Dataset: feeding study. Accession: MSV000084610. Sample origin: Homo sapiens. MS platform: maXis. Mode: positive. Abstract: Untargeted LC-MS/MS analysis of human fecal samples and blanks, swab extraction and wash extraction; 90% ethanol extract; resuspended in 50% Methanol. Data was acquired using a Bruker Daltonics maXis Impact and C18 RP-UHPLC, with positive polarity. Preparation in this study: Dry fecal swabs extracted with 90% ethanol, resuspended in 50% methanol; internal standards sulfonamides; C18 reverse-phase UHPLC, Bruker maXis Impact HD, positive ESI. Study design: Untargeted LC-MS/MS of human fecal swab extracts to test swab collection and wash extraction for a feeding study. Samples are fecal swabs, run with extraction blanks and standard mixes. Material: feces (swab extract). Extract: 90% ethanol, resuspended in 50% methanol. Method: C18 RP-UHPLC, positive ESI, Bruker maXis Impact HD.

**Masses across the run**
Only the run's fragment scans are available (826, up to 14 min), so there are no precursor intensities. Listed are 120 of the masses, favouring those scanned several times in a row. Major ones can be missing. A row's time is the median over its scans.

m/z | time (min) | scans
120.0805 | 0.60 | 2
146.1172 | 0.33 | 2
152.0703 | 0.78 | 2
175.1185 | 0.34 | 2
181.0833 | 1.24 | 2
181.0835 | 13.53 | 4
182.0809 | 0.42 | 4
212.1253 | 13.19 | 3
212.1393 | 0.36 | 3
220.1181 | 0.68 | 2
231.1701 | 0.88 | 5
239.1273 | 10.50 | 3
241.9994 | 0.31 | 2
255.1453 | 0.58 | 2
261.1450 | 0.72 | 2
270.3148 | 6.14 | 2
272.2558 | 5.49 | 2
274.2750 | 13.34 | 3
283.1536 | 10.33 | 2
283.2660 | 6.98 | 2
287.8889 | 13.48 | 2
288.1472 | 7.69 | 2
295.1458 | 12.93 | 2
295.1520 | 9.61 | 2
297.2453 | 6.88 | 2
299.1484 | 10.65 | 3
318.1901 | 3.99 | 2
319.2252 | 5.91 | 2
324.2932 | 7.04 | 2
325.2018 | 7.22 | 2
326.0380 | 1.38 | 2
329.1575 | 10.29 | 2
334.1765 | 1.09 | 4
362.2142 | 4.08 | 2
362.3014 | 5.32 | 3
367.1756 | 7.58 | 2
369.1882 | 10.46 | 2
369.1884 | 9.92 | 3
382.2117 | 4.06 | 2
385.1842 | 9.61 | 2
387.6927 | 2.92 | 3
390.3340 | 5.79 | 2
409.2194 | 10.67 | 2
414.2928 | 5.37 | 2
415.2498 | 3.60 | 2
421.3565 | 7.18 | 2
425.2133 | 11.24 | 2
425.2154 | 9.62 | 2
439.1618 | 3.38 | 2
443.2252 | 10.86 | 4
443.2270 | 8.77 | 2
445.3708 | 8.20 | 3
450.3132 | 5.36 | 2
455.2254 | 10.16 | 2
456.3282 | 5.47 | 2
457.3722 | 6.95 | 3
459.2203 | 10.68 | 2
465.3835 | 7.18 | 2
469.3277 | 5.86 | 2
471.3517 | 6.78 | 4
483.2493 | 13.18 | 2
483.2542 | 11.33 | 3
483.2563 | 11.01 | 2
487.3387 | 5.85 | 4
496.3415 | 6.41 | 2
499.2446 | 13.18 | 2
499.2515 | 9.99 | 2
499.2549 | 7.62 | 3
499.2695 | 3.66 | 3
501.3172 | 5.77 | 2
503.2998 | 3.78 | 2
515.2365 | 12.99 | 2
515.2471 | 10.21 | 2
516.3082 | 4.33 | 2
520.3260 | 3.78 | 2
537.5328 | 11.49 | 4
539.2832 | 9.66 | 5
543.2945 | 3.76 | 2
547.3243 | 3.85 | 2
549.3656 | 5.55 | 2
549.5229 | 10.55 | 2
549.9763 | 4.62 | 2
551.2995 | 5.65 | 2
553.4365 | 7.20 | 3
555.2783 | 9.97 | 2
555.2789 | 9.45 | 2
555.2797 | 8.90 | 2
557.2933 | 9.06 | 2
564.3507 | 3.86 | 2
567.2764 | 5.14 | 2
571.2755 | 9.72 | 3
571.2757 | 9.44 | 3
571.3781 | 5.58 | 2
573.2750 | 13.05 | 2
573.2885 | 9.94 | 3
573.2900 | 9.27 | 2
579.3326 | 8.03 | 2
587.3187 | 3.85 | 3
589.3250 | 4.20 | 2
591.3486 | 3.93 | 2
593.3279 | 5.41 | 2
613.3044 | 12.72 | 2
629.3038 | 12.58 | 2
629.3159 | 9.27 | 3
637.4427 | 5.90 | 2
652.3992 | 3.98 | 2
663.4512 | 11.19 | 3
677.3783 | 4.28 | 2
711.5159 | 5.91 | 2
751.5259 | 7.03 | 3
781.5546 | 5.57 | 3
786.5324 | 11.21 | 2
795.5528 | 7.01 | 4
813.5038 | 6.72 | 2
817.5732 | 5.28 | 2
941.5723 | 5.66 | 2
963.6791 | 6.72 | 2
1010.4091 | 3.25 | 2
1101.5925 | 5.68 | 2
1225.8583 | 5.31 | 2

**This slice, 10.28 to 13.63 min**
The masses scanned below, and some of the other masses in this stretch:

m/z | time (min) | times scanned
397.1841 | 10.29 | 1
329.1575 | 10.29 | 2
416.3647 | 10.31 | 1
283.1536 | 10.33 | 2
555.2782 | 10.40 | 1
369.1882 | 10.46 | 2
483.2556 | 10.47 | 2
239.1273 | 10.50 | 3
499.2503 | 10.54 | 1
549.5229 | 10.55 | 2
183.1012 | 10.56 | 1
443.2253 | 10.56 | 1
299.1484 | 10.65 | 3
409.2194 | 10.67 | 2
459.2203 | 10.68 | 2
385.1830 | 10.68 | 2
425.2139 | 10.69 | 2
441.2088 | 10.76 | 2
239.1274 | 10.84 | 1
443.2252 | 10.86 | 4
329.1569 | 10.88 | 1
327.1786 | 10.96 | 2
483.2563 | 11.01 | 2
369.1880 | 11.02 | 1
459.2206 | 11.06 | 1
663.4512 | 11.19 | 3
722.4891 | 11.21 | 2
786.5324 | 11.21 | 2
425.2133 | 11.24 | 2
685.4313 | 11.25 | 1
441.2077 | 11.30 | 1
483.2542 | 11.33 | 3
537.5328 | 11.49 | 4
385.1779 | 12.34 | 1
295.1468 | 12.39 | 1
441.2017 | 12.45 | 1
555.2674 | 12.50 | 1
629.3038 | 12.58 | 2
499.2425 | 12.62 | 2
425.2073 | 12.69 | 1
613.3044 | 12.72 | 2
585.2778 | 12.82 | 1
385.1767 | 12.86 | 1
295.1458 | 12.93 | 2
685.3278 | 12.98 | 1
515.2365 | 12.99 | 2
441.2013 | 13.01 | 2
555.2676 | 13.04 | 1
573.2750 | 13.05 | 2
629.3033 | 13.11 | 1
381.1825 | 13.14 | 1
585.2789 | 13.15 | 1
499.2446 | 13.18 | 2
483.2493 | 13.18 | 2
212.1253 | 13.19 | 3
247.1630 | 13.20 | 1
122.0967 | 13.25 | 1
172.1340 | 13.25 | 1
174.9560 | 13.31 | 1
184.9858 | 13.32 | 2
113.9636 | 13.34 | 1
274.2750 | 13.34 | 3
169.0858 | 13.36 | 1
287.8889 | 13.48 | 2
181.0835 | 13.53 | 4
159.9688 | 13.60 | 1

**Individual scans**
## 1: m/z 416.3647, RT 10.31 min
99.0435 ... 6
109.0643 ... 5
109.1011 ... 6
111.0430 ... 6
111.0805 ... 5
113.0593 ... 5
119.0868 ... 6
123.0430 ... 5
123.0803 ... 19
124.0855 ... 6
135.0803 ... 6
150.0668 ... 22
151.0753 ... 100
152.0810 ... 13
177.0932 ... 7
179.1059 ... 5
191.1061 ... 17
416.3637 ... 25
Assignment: Tentative formulas, best first: C24H51NO2P+ 0.22.

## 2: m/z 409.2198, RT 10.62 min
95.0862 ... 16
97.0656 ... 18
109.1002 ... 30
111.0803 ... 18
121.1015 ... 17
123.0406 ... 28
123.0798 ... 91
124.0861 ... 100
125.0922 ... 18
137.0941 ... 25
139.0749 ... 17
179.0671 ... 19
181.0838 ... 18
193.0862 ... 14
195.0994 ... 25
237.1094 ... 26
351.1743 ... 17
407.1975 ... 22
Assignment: Low-mass fragments fit 121.1015 C9H13+, 95.0862 C7H11+. Tentative formulas, best first: C20H34NaO7+ 0.10.

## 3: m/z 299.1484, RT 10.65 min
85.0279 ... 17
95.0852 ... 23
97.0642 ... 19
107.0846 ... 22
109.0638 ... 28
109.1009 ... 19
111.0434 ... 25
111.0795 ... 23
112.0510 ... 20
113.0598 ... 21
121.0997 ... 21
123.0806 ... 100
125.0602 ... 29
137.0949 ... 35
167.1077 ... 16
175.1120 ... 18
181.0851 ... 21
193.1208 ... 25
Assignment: Ion formula probably C15H23O6+.
Annotated peaks:
  193.1208: C12H17O2+
  181.0851: C10H13O3+
  175.1120: C12H15O+
  167.1077: C10H15O2+
  137.0949: C9H13O+
  125.0602: C7H9O2+
  121.0997: C9H13+
  113.0598: C6H9O2+
  111.0795: C7H11O+
  111.0434: C6H7O2+
  109.1009: C8H13+
  109.0638: C7H9O+
  107.0846: C8H11+
  97.0642: C6H9O+
  95.0852: C7H11+
  85.0279: C4H5O2+

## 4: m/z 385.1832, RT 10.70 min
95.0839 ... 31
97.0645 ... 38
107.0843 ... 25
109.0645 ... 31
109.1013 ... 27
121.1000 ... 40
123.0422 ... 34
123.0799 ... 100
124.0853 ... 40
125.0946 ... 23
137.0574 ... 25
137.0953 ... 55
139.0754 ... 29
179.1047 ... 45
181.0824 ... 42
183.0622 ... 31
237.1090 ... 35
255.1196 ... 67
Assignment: Low-mass fragments fit 109.1013 C8H13+. Tentative formulas, best first: C17H30NaO8+ 0.09. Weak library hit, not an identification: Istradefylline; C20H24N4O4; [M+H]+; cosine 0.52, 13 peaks.

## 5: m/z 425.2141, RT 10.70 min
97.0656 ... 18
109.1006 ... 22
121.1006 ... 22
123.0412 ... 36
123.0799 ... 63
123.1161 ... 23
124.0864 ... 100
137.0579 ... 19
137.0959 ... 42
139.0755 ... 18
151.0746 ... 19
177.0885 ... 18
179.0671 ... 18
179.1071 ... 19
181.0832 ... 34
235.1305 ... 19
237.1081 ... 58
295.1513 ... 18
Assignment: Ion formula probably C20H34NaO8+. A better scan would help confirm this.
Annotated peaks:
  237.1081: C11H18NaO4+
  179.1071: C11H15O2+
  179.0671: C8H12NaO3+
  151.0746: C9H11O2+
  139.0755: C8H11O2+
  137.0959: C9H13O+
  123.1161: C9H15+
  123.0412: C5H8NaO2+
  121.1006: C9H13+
  109.1006: C8H13+
  97.0656: C6H9O+

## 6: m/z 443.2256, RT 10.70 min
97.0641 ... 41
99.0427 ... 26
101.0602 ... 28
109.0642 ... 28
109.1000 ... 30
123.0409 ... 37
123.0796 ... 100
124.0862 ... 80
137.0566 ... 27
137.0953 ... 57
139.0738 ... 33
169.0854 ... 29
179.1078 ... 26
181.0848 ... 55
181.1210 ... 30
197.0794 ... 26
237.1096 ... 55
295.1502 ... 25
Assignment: Ion formula probably C20H36NaO9+. A better scan would help confirm this.
Annotated peaks:
  295.1502: C14H24NaO5+
  179.1078: C11H15O2+
  169.0854: C9H13O3+
  137.0953: C9H13O+
  137.0566: C6H10NaO2+
  123.0409: C5H8NaO2+
  109.0642: C7H9O+
  101.0602: C5H9O2+
  97.0641: C6H9O+

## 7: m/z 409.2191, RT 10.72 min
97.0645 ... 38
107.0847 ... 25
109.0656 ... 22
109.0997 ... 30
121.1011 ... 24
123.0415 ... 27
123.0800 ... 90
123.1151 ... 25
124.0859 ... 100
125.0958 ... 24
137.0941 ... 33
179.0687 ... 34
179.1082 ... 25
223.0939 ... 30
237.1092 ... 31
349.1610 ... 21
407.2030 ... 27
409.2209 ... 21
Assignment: No confident match or formula.

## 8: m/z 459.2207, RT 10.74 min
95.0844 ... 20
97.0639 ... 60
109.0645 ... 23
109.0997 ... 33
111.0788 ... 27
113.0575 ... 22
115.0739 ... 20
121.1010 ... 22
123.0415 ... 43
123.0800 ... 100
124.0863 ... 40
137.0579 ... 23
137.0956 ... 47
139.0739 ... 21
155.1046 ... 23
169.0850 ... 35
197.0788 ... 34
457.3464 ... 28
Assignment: Tentative formulas, best first: C22H35O10+ 0.45.

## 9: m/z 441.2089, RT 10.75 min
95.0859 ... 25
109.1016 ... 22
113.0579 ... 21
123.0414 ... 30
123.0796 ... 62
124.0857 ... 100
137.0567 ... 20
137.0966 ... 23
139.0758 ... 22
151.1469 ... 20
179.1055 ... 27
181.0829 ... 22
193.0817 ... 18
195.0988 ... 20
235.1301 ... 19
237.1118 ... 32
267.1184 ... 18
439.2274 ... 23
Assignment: Low-mass fragments fit 109.1016 C8H13+, 95.0859 C7H11+. Tentative formulas, best first: C20H34NaO9+ 0.09.

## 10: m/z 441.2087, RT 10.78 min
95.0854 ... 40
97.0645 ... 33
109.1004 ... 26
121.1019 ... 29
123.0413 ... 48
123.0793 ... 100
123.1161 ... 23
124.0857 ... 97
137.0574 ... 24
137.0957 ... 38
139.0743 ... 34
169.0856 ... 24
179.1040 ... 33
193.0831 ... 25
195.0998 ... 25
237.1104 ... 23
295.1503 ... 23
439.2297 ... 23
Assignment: Neutral losses: C6H10O4 to 295.1503. Low-mass fragments fit 121.1019 C9H13+. Tentative formulas, best first: C20H34NaO9+ 0.10.

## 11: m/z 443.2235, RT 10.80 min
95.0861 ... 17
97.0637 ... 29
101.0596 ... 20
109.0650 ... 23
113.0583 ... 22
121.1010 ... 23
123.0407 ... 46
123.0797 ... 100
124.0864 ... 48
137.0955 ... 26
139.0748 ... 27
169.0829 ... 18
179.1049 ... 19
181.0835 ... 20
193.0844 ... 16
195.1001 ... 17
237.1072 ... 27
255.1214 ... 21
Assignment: Low-mass fragments fit 95.0861 C7H11+. Tentative formulas, best first: C20H36NaO9+ 0.13.

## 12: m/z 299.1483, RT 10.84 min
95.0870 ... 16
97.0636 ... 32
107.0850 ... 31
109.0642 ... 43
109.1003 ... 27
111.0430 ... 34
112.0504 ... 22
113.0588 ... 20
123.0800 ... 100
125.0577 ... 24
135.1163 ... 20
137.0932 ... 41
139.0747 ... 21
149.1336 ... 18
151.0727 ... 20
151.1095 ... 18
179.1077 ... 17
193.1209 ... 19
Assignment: Ion formula probably C15H23O6+.
Annotated peaks:
  193.1209: C12H17O2+
  179.1077: C11H15O2+
  151.1095: C10H15O+
  149.1336: C11H17+
  139.0747: C8H11O2+
  135.1163: C10H15+
  125.0577: C7H9O2+
  113.0588: C6H9O2+
  111.0430: C6H7O2+
  109.1003: C8H13+
  109.0642: C7H9O+
  107.0850: C8H11+
  97.0636: C6H9O+
  95.0870: C7H11+

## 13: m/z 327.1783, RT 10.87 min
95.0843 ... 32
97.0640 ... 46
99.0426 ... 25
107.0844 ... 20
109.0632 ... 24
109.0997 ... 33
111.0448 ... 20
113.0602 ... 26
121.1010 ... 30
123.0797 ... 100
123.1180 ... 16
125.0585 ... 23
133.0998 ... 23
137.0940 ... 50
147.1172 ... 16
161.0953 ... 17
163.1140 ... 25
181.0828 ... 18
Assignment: Neutral losses: C6H12O6 to 147.1172. Tentative formulas, best first: C17H27O6+ 0.68. If right, neutral C17H26O6, [M+H]+. If C17H27O6+: assigned ions: 161.0953 C11H13O+, 147.1172 C11H15+, 137.0940 C9H13O+, 133.0998 C10H13+, 125.0585 C7H9O2+, 123.1180 C9H15+, 121.1010 C9H13+, 113.0602 C6H9O2+, 111.0448 C6H7O2+, 109.0997 C8H13+, 109.0632 C7H9O+, 107.0844 C8H11+, 99.0426 C5H7O2+, 97.0640 C6H9O+, 95.0843 C7H11+. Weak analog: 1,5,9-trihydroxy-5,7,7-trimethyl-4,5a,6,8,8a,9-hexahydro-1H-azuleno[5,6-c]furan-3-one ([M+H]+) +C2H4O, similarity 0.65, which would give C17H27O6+.

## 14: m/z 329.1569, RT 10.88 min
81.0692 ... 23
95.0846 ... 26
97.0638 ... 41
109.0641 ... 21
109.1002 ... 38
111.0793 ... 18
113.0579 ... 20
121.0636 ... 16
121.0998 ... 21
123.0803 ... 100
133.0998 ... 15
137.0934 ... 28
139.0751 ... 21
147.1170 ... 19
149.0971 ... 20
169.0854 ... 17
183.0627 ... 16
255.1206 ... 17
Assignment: Neutral losses: C6H12O6 to 149.0971. Tentative formulas, best first: C16H25O7+ 0.65. If right, neutral C16H24O7, [M+H]+. If C16H25O7+: peaks explained: 255.1206 C13H19O5+, 183.0627 C9H11O4+, 169.0854 C9H13O3+, 149.0971 C10H13O+, 147.1170 C11H15+, 139.0751 C8H11O2+, 133.0998 C10H13+, 121.0998 C9H13+, 121.0636 C8H9O+, 113.0579 C6H9O2+, 111.0793 C7H11O+, 109.1002 C8H13+, 109.0641 C7H9O+, 97.0638 C6H9O+, 95.0846 C7H11+, 81.0692 C6H9+.

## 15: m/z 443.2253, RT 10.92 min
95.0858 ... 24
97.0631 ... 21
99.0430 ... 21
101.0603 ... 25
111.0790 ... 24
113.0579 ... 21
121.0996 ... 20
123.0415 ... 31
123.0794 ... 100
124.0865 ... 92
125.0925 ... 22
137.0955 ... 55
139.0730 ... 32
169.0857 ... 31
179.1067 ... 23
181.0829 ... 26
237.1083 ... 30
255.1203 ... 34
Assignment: Ion formula probably C22H35O9+. The call may need more than this one scan.
Annotated peaks:
  255.1203: C13H19O5+
  237.1083: C13H17O4+
  179.1067: C11H15O2+
  169.0857: C9H13O3+
  139.0730: C8H11O2+
  137.0955: C9H13O+
  121.0996: C9H13+
  113.0579: C6H9O2+
  111.0790: C7H11O+
  101.0603: C5H9O2+
  99.0430: C5H7O2+
  97.0631: C6H9O+
  95.0858: C7H11+

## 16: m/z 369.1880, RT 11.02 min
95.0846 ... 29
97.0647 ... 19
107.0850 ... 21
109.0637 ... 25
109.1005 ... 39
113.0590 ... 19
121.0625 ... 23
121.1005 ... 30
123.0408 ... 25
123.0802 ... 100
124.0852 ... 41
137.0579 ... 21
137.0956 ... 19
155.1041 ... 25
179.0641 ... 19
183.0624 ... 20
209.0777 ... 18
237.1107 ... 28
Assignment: Ion formula probably C17H30NaO7+. A better scan would help confirm this.
Annotated peaks:
  237.1107: C11H18NaO4+
  209.0777: C9H14NaO4+
  137.0956: C9H13O+
  123.0408: C5H8NaO2+
  121.1005: C9H13+
  113.0590: C6H9O2+
  109.1005: C8H13+
  107.0850: C8H11+
  97.0647: C6H9O+

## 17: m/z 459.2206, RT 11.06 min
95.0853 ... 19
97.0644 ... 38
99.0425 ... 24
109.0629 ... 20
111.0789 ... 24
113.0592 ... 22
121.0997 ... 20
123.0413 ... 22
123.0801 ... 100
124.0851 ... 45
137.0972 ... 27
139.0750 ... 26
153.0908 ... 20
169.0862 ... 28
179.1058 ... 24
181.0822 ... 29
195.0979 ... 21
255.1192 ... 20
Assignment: Low-mass fragments fit 137.0972 C9H13O+.

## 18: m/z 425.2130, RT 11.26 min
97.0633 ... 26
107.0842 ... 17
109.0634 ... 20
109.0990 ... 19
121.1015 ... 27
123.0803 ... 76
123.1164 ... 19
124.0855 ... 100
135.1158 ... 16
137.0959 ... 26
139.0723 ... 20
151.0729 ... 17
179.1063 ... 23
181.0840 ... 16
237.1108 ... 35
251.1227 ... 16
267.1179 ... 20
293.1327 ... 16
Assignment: Ion formula probably C20H34NaO8+. The call may need more than this one scan.
Annotated peaks:
  293.1327: C14H22NaO5+
  267.1179: C12H20NaO5+
  251.1227: C12H20NaO4+
  179.1063: C11H15O2+
  139.0723: C6H12NaO2+
  137.0959: C9H13O+
  135.1158: C10H15+
  123.1164: C9H15+
  121.1015: C9H13+

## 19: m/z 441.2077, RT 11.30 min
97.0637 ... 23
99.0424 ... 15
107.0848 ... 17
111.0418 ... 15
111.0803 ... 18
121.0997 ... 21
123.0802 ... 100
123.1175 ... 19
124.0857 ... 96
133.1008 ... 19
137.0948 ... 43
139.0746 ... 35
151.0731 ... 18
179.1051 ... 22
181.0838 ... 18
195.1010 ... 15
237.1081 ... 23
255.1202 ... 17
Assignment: Low-mass fragments fit 123.1175 C9H15+. Tentative formulas, best first: C20H34NaO9+ 0.15.

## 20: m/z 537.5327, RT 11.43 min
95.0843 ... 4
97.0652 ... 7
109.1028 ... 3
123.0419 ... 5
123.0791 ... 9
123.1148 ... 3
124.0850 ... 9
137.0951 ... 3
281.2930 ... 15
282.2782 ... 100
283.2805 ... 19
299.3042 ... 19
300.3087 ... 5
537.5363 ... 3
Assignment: [M+H]+ of C34H68N2O2; a weak lead is N-[2-(hexadecanoylamino)ethyl]hexadecanamide, CCCCCCCCCCCCCCCC(=O)NCCNC(=O)CCCCCCCCCCCCCCC or something close to it.
Annotated peaks:
  537.5363: C34H69N2O2+ (precursor)
  299.3042: C18H39N2O+
  282.2782: C18H36NO+
  281.2930: C18H37N2+
  123.0419: C7H7O2+
  97.0652: C6H9O+
  95.0843: C7H11+

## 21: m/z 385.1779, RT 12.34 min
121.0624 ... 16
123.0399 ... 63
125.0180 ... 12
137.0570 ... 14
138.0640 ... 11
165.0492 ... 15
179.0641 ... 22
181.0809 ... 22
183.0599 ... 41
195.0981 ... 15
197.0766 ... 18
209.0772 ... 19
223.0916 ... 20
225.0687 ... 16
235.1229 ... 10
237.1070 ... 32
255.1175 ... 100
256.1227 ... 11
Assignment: Ion formula probably C17H30NaO8+.
Annotated peaks:
  255.1175: C11H20NaO5+
  237.1070: C11H18NaO4+
  223.0916: C10H16NaO4+
  209.0772: C9H14NaO4+
  197.0766: C8H14NaO4+
  195.0981: C9H16NaO3+
  183.0599: C7H12NaO4+
  181.0809: C8H14NaO3+
  137.0570: C6H10NaO2+
  123.0399: C5H8NaO2+

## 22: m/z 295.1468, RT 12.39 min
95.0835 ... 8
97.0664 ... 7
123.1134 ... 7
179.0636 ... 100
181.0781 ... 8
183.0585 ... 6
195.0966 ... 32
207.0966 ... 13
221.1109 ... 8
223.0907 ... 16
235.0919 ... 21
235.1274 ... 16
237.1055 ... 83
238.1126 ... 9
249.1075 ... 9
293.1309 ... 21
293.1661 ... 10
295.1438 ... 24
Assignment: Ion formula probably C14H24NaO5+. A better scan would help confirm this. Some main peaks are unassigned, so the spectrum may be mixed.

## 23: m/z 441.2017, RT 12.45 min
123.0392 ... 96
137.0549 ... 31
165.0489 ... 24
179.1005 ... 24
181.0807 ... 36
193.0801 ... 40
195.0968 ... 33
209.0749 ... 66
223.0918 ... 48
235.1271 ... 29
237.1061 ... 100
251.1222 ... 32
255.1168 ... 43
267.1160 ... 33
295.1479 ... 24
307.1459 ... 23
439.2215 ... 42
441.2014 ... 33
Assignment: Neutral losses: C6H10O4 to 295.1479.

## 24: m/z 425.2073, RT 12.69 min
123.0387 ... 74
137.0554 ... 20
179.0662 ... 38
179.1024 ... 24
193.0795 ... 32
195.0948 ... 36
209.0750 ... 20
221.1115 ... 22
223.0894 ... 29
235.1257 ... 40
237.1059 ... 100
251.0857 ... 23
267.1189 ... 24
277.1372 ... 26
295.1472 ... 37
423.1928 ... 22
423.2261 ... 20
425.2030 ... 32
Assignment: Ion C20H34NaO8+, likely [M+Na]+ of C20H34O8; structure open.
Annotated peaks:
  295.1472: C14H24NaO5+
  277.1372: C14H22NaO4+
  251.0857: C11H16NaO5+
  237.1059: C11H18NaO4+
  221.1115: C11H18NaO3+
  179.1024: C9H16NaO2+
  179.0662: C8H12NaO3+
  137.0554: C6H10NaO2+

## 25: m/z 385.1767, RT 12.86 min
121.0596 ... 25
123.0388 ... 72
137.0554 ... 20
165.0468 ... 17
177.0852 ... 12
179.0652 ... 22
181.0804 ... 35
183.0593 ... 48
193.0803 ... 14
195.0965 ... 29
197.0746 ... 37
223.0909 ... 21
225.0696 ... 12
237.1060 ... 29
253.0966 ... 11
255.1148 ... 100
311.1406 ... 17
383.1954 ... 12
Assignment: Tentative formulas, best first: C18H29N2O5S+ 0.13.

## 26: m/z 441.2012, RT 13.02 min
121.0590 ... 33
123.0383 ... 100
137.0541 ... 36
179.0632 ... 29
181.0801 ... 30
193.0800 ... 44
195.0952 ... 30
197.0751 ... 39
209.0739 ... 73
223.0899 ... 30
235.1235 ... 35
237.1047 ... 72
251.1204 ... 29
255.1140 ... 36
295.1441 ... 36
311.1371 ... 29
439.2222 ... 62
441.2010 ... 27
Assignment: Neutral losses: C6H10O4 to 295.1441.

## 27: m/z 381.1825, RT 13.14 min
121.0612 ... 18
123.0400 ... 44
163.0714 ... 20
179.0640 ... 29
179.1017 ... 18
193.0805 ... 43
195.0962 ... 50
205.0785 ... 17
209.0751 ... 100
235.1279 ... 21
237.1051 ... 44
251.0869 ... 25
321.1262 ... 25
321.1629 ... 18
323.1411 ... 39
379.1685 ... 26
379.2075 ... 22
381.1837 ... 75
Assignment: Ion C18H30NaO7+, likely [M+Na]+ of C18H30O7; structure open. A better scan would help confirm this.
Annotated peaks:
  381.1837: C18H30NaO7+ (precursor)
  321.1629: C16H26NaO5+
  321.1262: C15H22NaO6+
  251.0869: C11H16NaO5+
  235.1279: C12H20NaO3+
  209.0751: C9H14NaO4+
  195.0962: C9H16NaO3+
  193.0805: C9H14NaO3+
  179.1017: C9H16NaO2+
  163.0714: C8H12NaO2+
  123.0400: C5H8NaO2+
  121.0612: C6H10NaO+

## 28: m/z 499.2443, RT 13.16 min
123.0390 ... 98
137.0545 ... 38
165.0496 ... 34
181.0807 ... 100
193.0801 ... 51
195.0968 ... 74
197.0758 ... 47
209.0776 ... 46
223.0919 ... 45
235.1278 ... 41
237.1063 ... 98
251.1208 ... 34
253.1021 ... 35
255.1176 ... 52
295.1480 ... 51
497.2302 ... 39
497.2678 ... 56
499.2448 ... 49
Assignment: Ion formula probably C23H40NaO10+. A better scan would help confirm this.
Annotated peaks:
  499.2448: C23H40NaO10+ (precursor)
  295.1480: C14H24NaO5+
  237.1063: C11H18NaO4+
  235.1278: C12H20NaO3+
  223.0919: C10H16NaO4+
  197.0758: C8H14NaO4+
  195.0968: C9H16NaO3+
  181.0807: C8H14NaO3+
  165.0496: C7H10NaO3+

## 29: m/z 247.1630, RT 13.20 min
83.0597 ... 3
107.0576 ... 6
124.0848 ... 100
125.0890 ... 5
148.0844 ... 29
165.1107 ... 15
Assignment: Ion formula probably C12H19N6+.
Annotated peaks:
  148.0844: C8H10N3+
  124.0848: C6H10N3+

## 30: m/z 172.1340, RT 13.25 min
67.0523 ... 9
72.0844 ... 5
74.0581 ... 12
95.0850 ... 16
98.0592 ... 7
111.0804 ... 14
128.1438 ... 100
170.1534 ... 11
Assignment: Ion formula C9H18NO2+; adduct and structure open. A better scan would help confirm this.
Annotated peaks:
  128.1438: C8H18N+
  111.0804: C7H11O+
  98.0592: C5H8NO+
  95.0850: C7H11+
  74.0581: C3H8NO+
  67.0523: C5H7+

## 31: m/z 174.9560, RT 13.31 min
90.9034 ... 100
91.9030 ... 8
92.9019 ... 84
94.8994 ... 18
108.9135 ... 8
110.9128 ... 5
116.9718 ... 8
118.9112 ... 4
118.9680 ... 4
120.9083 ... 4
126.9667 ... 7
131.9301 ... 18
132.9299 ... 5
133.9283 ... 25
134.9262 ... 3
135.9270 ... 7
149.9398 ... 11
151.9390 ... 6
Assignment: Reads as inorganic or metal-containing ion.

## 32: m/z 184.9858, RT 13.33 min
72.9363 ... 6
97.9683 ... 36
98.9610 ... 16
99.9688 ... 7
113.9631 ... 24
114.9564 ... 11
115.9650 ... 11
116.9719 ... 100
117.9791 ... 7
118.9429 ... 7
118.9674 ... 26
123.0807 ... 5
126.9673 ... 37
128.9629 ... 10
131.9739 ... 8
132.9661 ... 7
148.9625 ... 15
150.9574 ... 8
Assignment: Reads as inorganic or metal-containing ion. A better scan would help confirm this.

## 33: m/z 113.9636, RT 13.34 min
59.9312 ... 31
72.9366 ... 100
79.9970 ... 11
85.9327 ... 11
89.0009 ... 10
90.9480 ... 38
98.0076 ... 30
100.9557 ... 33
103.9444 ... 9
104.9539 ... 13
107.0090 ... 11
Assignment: Reads as inorganic or metal-containing ion.

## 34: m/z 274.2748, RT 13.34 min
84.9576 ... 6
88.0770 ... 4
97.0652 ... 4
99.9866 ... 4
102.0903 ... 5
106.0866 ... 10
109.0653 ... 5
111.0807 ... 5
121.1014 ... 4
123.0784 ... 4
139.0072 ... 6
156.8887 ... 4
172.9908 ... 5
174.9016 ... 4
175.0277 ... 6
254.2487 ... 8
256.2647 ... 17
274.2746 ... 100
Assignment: Ion formula probably C16H36NO2+.

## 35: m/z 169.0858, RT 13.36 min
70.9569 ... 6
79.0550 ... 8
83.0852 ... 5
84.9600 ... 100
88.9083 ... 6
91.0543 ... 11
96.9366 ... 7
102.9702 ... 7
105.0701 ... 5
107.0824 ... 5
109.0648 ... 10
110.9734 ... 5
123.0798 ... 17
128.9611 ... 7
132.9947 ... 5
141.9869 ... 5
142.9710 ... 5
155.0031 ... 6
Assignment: Neutral losses: C2H4O2 to 109.0648. Low-mass fragments fit 83.0852 C6H11+, 79.0550 C6H7+.

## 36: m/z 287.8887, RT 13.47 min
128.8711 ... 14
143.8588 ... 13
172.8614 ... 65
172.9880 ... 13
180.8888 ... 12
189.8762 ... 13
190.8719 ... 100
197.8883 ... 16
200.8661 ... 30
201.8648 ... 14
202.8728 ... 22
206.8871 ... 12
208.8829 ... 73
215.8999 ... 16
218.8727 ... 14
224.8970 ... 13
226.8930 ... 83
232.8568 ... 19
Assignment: Reads as inorganic or metal-containing ion.

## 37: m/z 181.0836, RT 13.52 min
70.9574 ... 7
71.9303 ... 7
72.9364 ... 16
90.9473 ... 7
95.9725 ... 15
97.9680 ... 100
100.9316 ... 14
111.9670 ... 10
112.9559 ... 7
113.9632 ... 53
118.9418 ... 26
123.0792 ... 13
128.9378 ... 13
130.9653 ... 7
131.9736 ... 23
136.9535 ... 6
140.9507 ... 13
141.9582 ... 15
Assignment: Reads as inorganic or metal-containing ion.

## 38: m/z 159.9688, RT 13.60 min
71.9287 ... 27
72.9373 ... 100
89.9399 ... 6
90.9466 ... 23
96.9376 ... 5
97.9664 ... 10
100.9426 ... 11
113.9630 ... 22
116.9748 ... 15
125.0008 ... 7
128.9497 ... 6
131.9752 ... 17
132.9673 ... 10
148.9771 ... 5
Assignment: Reads as inorganic or metal-containing ion.

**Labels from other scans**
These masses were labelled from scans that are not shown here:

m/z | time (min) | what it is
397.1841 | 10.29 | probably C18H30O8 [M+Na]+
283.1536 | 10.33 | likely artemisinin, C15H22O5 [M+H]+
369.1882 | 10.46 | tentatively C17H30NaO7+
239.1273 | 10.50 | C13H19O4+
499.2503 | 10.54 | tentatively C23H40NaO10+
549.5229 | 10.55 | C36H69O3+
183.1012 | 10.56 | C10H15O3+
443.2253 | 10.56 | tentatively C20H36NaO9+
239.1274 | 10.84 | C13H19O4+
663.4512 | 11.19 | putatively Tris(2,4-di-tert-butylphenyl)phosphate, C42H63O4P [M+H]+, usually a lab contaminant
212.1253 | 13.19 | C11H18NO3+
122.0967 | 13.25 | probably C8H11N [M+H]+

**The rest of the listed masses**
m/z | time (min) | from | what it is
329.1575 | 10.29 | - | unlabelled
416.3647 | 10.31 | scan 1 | unlabelled
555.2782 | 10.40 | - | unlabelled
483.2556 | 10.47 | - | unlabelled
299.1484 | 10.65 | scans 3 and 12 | tentatively C15H23O6+
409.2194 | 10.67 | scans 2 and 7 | unlabelled
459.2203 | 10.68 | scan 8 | unlabelled
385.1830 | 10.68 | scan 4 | unlabelled
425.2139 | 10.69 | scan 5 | tentatively C20H34NaO8+
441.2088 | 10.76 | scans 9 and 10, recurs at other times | unlabelled (perhaps background, or a peak's tail)
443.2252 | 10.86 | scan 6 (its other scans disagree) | tentatively C20H36NaO9+
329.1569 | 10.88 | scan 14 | unlabelled
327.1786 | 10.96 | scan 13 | unlabelled
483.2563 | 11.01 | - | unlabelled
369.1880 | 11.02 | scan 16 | tentatively C17H30NaO7+
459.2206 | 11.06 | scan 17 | unlabelled
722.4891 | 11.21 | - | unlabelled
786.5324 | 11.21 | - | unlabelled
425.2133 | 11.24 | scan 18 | tentatively C20H34NaO8+
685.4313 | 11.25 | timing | probably [M+Na]+ of the molecule that gives 663.4512 (putatively Tris(2,4-di-tert-butylphenyl)phosphate), usually a lab contaminant
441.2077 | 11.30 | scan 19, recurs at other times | unlabelled (perhaps background, or a peak's tail)
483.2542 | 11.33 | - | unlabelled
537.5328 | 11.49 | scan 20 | tentatively N-[2-(hexadecanoylamino)ethyl]hexadecanamide or an isomer, C34H68N2O2 [M+H]+, usually a lab contaminant
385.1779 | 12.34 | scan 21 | tentatively C17H30NaO8+
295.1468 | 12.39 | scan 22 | tentatively C14H24NaO5+ (the spectrum may be mixed)
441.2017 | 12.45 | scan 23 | unlabelled
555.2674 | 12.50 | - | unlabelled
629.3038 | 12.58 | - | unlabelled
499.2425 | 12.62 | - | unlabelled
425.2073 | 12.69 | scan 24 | probably C20H34O8 [M+Na]+
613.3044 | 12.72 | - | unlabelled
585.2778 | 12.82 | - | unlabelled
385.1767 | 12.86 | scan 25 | unlabelled
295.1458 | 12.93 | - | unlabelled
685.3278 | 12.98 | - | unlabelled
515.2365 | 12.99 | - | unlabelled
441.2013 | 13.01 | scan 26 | unlabelled
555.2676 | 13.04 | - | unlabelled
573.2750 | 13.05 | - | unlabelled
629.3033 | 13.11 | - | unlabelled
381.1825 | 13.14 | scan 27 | probably C18H30O7 [M+Na]+
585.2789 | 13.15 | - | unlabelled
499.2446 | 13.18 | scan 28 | tentatively C23H40NaO10+
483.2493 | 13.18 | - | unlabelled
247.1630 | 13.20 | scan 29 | tentatively C12H19N6+
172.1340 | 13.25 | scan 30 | probably C9H18NO2+
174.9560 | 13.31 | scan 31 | probably an inorganic or metal-containing ion
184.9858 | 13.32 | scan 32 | probably an inorganic or metal-containing ion
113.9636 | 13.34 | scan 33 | probably an inorganic or metal-containing ion
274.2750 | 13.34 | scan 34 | tentatively C16H36NO2+
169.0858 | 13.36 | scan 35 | unlabelled
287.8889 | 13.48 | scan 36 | probably an inorganic or metal-containing ion
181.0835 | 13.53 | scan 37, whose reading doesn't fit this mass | unlabelled
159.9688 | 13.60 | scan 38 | probably an inorganic or metal-containing ion

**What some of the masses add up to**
- At 11.19 min, 2 masses probably come from one molecule, putatively Tris(2,4-di-tert-butylphenyl)phosphate (C42H63O4P), usually a lab contaminant: 663.4512 [M+H]+ and 685.4313 [M+Na]+.